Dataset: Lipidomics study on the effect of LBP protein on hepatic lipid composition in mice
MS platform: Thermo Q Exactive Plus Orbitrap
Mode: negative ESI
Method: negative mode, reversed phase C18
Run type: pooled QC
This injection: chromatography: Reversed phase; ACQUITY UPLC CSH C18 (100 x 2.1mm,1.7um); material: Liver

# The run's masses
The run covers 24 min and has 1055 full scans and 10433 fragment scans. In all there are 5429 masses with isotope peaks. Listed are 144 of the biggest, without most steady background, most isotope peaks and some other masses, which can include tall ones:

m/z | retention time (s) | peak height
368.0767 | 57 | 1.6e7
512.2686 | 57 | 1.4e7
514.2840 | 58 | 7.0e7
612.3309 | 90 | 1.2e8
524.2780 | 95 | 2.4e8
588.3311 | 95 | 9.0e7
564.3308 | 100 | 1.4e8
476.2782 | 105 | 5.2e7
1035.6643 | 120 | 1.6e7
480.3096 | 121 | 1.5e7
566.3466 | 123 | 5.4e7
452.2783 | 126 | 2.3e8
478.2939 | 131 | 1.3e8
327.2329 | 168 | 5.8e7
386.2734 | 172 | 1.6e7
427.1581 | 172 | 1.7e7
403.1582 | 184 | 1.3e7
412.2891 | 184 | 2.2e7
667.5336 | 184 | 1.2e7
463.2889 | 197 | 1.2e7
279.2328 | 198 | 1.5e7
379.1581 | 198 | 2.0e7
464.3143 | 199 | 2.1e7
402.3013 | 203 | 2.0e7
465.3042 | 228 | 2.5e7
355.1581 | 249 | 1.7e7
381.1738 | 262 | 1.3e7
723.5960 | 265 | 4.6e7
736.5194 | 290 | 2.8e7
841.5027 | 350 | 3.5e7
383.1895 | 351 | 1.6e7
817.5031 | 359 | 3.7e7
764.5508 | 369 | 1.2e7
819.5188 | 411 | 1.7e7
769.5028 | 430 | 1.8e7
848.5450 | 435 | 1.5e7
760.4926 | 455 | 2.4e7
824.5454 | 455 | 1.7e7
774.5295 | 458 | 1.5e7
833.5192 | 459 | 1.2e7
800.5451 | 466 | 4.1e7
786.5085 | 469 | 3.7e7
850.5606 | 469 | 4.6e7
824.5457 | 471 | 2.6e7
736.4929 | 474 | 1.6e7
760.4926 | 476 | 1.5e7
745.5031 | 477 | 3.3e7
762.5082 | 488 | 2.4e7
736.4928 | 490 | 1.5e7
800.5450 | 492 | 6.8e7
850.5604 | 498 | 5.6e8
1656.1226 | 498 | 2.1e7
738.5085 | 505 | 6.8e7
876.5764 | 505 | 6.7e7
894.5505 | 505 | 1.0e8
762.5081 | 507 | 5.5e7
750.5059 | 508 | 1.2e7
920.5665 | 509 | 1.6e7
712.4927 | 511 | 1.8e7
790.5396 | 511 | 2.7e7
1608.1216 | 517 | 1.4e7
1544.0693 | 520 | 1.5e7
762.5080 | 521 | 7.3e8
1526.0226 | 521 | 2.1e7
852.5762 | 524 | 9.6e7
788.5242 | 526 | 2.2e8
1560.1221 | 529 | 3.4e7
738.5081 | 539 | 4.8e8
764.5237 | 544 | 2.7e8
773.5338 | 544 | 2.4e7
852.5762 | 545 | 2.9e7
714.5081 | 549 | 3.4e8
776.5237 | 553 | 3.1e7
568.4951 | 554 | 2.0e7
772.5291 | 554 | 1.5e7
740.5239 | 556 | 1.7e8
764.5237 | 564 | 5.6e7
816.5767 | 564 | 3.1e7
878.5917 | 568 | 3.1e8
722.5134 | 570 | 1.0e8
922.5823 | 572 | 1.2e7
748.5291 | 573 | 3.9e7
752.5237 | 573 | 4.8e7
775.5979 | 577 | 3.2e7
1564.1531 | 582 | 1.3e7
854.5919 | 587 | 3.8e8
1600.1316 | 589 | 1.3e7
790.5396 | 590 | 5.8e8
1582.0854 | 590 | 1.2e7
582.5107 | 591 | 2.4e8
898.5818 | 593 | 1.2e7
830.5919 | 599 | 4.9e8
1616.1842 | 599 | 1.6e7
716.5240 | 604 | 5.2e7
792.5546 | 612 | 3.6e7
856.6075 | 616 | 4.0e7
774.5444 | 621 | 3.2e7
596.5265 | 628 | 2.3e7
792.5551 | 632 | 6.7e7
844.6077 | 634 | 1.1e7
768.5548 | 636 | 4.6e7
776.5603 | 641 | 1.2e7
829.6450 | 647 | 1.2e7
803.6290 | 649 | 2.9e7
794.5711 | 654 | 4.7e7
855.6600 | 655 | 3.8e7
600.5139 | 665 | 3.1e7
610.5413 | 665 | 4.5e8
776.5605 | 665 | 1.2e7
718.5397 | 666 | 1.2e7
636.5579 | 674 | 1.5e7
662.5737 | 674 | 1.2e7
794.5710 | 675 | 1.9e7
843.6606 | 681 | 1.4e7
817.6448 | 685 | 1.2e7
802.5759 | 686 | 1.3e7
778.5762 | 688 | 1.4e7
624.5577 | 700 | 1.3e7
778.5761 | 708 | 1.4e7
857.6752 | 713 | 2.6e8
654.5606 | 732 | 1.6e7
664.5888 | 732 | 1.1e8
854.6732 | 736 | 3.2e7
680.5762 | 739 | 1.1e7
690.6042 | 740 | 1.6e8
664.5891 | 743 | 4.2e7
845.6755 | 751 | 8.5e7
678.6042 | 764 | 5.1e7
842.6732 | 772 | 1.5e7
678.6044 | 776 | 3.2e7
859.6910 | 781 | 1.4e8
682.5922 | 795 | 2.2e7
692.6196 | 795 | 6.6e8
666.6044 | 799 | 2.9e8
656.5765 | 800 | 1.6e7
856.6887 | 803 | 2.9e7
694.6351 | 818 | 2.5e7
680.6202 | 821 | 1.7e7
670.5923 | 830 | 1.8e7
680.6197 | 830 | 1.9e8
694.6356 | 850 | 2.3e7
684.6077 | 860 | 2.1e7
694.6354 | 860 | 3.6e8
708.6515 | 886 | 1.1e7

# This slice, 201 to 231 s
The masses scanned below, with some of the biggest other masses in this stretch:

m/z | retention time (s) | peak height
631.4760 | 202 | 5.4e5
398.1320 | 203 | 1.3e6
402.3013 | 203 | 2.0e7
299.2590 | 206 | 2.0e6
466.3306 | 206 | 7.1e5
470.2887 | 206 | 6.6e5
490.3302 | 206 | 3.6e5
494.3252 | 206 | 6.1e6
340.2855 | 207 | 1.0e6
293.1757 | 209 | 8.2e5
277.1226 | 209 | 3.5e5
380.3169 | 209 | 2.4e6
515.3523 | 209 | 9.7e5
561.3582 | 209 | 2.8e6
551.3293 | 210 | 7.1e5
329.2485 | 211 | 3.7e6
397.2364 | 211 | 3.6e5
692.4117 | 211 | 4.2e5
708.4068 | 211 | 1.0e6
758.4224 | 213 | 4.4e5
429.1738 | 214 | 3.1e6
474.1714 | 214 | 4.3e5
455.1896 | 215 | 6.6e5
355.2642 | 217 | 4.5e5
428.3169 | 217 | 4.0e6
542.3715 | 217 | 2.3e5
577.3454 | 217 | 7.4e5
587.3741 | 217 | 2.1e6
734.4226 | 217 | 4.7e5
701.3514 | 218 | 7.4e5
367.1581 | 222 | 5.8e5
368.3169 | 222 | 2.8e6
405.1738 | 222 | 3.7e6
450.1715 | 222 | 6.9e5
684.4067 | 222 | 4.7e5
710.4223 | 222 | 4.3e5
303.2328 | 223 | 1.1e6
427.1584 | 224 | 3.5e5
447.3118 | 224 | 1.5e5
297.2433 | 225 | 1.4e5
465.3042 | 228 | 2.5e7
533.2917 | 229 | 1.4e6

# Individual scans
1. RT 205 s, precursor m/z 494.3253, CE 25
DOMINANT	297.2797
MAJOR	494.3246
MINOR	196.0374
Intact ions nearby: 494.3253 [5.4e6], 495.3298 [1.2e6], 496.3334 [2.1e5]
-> Likely the lipid LPE 19:0 (C24H50NO7P, [M-H]-). (p = 0.83).
Peak formulas, by exact mass: 196.0374 C5H11NO5P-; 297.2797 C19H37O2-; 494.3246 C24H49NO7P- precursor

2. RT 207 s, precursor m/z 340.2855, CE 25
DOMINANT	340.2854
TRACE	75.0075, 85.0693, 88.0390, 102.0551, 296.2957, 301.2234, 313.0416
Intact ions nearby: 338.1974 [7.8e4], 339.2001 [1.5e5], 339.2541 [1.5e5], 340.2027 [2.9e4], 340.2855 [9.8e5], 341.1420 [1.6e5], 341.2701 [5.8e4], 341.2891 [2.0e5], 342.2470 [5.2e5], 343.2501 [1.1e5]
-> [M-H]- of C20H39NO3; a weak lead is N-octadecanoyl-glycine, CCCCCCCCCCCCCCCCCC(=O)NCC(=O)O or something close to it. (p = 0.51).
Peak formulas, by exact mass: 102.0551 C4H8NO2-; 296.2957 C19H38NO- loss of CO2; 340.2854 C20H38NO3- precursor

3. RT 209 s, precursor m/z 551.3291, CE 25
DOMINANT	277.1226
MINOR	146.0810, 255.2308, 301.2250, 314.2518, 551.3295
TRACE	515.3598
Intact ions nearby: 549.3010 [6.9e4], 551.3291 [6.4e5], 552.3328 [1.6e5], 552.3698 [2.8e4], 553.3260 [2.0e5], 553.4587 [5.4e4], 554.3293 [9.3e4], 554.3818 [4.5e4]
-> C27H52ClN2O5S-; most likely C27H52N2O5S as [M+Cl]-. No structure assigned. (p = 0.79).
Chance of each structure for C27H52N2O5S [M+Cl]-: CCCCCCCCCCCCCCCC(=O)SCCNC(=O)CCNC(=O)C(O)C(C)(C)CO (in silico) (21%); something else (79%)
Peak formulas, by exact mass: 314.2518 C18H36NOS-; 551.3295 C27H52ClN2O5S- precursor

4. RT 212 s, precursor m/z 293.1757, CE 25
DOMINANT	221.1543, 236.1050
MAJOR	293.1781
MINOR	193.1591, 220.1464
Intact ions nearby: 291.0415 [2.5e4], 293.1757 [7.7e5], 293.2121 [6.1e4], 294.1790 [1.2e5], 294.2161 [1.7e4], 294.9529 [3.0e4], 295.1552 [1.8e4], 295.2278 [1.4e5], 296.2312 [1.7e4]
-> The ion is C17H25O4-. (p = 1.00).
Peak formulas, by exact mass: 193.1591 C13H21O-; 220.1464 C14H20O2-•; 221.1543 C14H21O2- loss of C3H4O2; 236.1050 C13H16O4-•; 293.1781 C17H25O4- precursor

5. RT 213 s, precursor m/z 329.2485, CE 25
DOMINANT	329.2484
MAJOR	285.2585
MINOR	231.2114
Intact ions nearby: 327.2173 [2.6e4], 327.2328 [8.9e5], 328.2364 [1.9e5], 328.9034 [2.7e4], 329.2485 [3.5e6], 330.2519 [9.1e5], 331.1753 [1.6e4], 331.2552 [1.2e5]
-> Likely the lipid FA 22:5 (C22H34O2, [M-H]-). (p = 0.79).
Peak formulas, by exact mass: 231.2114 C17H27- loss of C5H6O2; 285.2585 C21H33- loss of CO2; 329.2484 C22H33O2- precursor

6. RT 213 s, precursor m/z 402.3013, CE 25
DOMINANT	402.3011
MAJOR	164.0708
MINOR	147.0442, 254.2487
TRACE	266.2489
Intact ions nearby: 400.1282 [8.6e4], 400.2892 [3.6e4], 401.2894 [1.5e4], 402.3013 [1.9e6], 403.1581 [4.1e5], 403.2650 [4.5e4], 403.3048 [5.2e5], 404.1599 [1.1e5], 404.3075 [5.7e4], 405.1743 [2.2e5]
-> The ion is C25H40NO3-. (p = 1.00).
Peak formulas, by exact mass: 147.0442 C9H7O2-; 164.0708 C9H10NO2-; 254.2487 C16H32NO-; 266.2489 C17H32NO-; 402.3011 C25H40NO3- precursor

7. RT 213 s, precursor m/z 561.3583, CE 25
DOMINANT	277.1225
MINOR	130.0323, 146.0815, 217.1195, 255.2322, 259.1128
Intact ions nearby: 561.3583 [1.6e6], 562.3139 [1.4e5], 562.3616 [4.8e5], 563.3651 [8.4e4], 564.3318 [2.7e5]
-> Comes out with scan 3, and the two masses fit one molecule, C27H52N2O5S, as [M+Cl]- there and [M+HCOO]- here. So this ion is probably C28H53N2O7S-.
Peak formulas, by exact mass: 130.0323 C5H8NOS-; 146.0815 C6H12NO3-; 217.1195 C9H17N2O4-; 255.2322 C16H31O2-

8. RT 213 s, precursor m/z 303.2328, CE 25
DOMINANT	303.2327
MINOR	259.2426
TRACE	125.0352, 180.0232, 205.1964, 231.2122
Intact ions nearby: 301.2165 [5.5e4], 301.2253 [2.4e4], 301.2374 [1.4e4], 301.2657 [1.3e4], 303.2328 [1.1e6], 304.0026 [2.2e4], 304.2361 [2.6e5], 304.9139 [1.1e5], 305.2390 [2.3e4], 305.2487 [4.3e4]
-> C20H31O2-; most likely C20H32O2 as [M-H]-. No structure assigned. (p = 0.93).
Peak formulas, by exact mass: 205.1964 C15H25- loss of C5H6O2; 231.2122 C17H27- loss of C3H4O2; 259.2426 C19H31- loss of CO2; 303.2327 C20H31O2- precursor

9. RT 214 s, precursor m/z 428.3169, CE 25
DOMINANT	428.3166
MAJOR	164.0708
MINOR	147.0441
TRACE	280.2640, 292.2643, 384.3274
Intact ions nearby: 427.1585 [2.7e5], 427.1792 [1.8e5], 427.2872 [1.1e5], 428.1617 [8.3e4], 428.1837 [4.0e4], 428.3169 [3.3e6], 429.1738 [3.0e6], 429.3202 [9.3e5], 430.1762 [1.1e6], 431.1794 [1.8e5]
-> A weak lead: FA 18:1 amide of phenylalanine, C27H43NO3, [M-H]-. (p = 0.64).
Peak formulas, by exact mass: 147.0441 C9H7O2-; 164.0708 C9H10NO2-; 280.2640 C18H34NO-; 292.2643 C19H34NO-; 384.3274 C26H42NO- loss of CO2; 428.3166 C27H42NO3- precursor

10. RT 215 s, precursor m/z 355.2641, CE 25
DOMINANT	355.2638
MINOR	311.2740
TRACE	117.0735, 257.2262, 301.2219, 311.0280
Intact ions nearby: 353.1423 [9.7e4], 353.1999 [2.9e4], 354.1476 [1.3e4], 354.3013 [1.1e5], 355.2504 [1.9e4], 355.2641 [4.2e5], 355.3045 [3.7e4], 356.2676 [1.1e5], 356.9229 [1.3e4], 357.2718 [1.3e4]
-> A weak lead: FA 24:6, C24H36O2, [M-H]-. (p = 0.53).
Peak formulas, by exact mass: 311.2740 C23H35- loss of CO2; 355.2638 C24H35O2- precursor

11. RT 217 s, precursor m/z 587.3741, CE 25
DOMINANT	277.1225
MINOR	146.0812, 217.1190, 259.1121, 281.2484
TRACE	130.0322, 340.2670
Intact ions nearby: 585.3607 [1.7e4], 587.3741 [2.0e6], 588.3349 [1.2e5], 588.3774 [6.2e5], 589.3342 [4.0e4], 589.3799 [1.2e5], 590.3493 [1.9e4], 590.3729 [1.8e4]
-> Ion formula probably C30H55N2O7S-. (p = 0.78).
Peak formulas, by exact mass: 130.0322 C5H8NOS-; 146.0812 C6H12NO3-; 217.1190 C9H17N2O4-; 281.2484 C18H33O2-; 340.2670 C20H38NOS-

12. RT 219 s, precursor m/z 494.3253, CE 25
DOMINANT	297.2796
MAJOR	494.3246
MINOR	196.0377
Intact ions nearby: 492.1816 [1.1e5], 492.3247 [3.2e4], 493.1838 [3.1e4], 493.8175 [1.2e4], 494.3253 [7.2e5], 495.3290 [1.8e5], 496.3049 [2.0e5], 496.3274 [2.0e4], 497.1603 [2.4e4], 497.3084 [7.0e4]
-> [M-H]- of LPE 19:0, C24H50NO7P (rule-based lipid annotation).
Peak formulas, by exact mass: 196.0377 C5H11NO5P-; 297.2796 C19H37O2-; 494.3246 C24H49NO7P- precursor

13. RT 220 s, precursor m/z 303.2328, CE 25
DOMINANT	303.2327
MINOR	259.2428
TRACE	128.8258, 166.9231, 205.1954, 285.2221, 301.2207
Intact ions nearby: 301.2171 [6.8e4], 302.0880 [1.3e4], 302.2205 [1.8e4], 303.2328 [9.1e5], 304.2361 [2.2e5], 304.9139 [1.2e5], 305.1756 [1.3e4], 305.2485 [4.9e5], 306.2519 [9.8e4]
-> The ion is C20H31O2-. (p = 1.00). Class: Fatty Acyls.
Peak formulas, by exact mass: 205.1954 C15H25- loss of C5H6O2; 259.2428 C19H31- loss of CO2; 285.2221 C20H29O- loss of H2O; 303.2327 C20H31O2- precursor

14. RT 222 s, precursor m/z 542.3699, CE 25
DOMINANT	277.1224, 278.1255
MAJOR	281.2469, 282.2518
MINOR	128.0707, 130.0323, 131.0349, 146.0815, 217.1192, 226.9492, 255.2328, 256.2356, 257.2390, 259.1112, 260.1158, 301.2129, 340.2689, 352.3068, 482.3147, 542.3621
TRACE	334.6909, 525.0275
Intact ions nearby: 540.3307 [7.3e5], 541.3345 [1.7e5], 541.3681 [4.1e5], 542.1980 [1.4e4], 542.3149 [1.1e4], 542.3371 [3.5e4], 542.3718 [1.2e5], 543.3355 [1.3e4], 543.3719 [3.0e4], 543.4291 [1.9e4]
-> Ion formula probably C29H53N2O5S-. The selected precursor is its M+1 isotope peak. (p = 0.54)

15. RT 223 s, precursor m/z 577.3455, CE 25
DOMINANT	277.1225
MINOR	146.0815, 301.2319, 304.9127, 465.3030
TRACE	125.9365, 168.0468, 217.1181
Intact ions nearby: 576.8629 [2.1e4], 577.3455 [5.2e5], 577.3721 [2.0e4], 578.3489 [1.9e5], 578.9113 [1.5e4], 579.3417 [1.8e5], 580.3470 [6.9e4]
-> C29H54ClN2O5S-; most likely C29H54N2O5S as [M+Cl]-. No structure assigned. Another ion of the same compound would help confirm this. (p = 0.73).
Peak formulas, by exact mass: 146.0815 C6H12NO3-; 301.2319 C16H33N2OS-; 465.3030 C27H45O4S-

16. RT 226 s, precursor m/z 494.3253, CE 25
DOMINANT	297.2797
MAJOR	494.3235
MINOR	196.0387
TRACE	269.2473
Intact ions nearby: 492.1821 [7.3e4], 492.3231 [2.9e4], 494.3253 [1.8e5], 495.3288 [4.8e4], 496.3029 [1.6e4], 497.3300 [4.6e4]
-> Fragments are those of a lysophosphatidylethanolamine. Mass fits LPE 19:0, C24H50NO7P, as [M-H]-.
Peak formulas, by exact mass: 196.0387 C5H11NO5P-; 297.2797 C19H37O2-; 494.3235 C24H49NO7P- precursor

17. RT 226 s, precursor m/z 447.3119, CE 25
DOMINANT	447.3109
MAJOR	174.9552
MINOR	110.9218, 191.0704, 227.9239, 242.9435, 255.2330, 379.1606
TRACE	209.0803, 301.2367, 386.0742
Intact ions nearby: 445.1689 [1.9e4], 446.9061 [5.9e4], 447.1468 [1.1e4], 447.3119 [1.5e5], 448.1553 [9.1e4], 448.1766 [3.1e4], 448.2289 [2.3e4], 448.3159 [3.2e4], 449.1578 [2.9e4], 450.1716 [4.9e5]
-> Ion formula probably C27H43O5-.

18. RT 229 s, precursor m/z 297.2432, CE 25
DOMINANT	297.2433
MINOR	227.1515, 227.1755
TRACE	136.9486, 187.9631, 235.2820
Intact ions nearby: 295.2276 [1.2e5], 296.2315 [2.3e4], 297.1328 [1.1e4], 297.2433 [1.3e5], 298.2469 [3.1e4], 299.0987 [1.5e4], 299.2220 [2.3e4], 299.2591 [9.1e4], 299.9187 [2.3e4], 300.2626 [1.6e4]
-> Ion formula probably C18H33O3-. This scan alone may not settle the call.

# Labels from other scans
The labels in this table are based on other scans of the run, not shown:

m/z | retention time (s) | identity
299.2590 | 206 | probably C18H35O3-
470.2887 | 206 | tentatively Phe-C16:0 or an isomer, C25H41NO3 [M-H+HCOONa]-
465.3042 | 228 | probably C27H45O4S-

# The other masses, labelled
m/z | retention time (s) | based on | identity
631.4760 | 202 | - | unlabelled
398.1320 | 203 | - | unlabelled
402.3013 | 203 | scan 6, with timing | probably [M-H]- of the molecule that gives 470.2887 (tentatively Phe-C16:0 or an isomer)
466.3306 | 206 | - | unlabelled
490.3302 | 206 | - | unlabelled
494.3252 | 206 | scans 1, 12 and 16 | likely LPE 19:0, C24H50NO7P [M-H]-
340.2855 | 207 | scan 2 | tentatively N-octadecanoyl-glycine or an isomer, C20H39NO3 [M-H]-
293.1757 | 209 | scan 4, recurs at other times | C17H25O4- (perhaps background, or a peak's tail)
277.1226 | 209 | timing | probably an in-source fragment of the molecule that gives 551.3293 (C27H52N2O5S)
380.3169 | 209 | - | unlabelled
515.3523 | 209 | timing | probably [M-H]- of the molecule that gives 551.3293 (C27H52N2O5S)
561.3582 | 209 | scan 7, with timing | probably [M+HCOO]- of the molecule that gives 551.3293 (C27H52N2O5S)
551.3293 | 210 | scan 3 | probably C27H52N2O5S [M+Cl]-
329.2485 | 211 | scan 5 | likely FA 22:5, C22H34O2 [M-H]-
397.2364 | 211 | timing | probably [M-H+HCOONa]- of the molecule that gives 329.2485 (likely FA 22:5)
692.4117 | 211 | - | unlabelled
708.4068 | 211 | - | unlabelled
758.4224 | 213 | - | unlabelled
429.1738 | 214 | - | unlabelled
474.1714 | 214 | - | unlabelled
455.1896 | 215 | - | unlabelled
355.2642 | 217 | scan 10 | tentatively FA 24:6, C24H36O2 [M-H]-
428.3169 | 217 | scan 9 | tentatively FA 18:1 amide of phenylalanine, C27H43NO3 [M-H]-
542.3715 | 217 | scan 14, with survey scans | probably an isotope peak of 541.3682
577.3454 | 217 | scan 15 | probably C29H54N2O5S [M+Cl]-
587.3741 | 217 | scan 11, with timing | probably [M+HCOO]- of the molecule that gives 577.3454 (C29H54N2O5S)
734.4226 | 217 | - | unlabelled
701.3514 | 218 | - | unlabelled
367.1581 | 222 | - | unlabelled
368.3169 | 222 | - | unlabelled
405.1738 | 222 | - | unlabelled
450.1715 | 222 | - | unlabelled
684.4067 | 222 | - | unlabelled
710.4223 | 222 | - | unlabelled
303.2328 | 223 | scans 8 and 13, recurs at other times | probably C20H32O2 [M-H]- (perhaps background, or a peak's tail)
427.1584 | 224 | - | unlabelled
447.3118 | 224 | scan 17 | tentatively C27H43O5-
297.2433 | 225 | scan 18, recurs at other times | tentatively C18H33O3- (perhaps background, or a peak's tail)
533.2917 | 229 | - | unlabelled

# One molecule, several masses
- At 206 s, 2 masses probably come from one molecule, tentatively Phe-C16:0 or an isomer (C25H41NO3): 470.2887 [M-H+HCOONa]- and 402.3013 [M-H]-.
- At 210 s, 4 masses probably come from one molecule, C27H52N2O5S: 551.3293 [M+Cl]-, 515.3523 [M-H]-, 561.3582 [M+HCOO]- and 277.1226 fragment.
- At 211 s, 2 masses probably come from one molecule, likely FA 22:5 (C22H34O2): 329.2485 [M-H]- and 397.2364 [M-H+HCOONa]-.
- At 217 s, 2 masses probably come from one molecule, C29H54N2O5S: 577.3454 [M+Cl]- and 587.3741 [M+HCOO]-.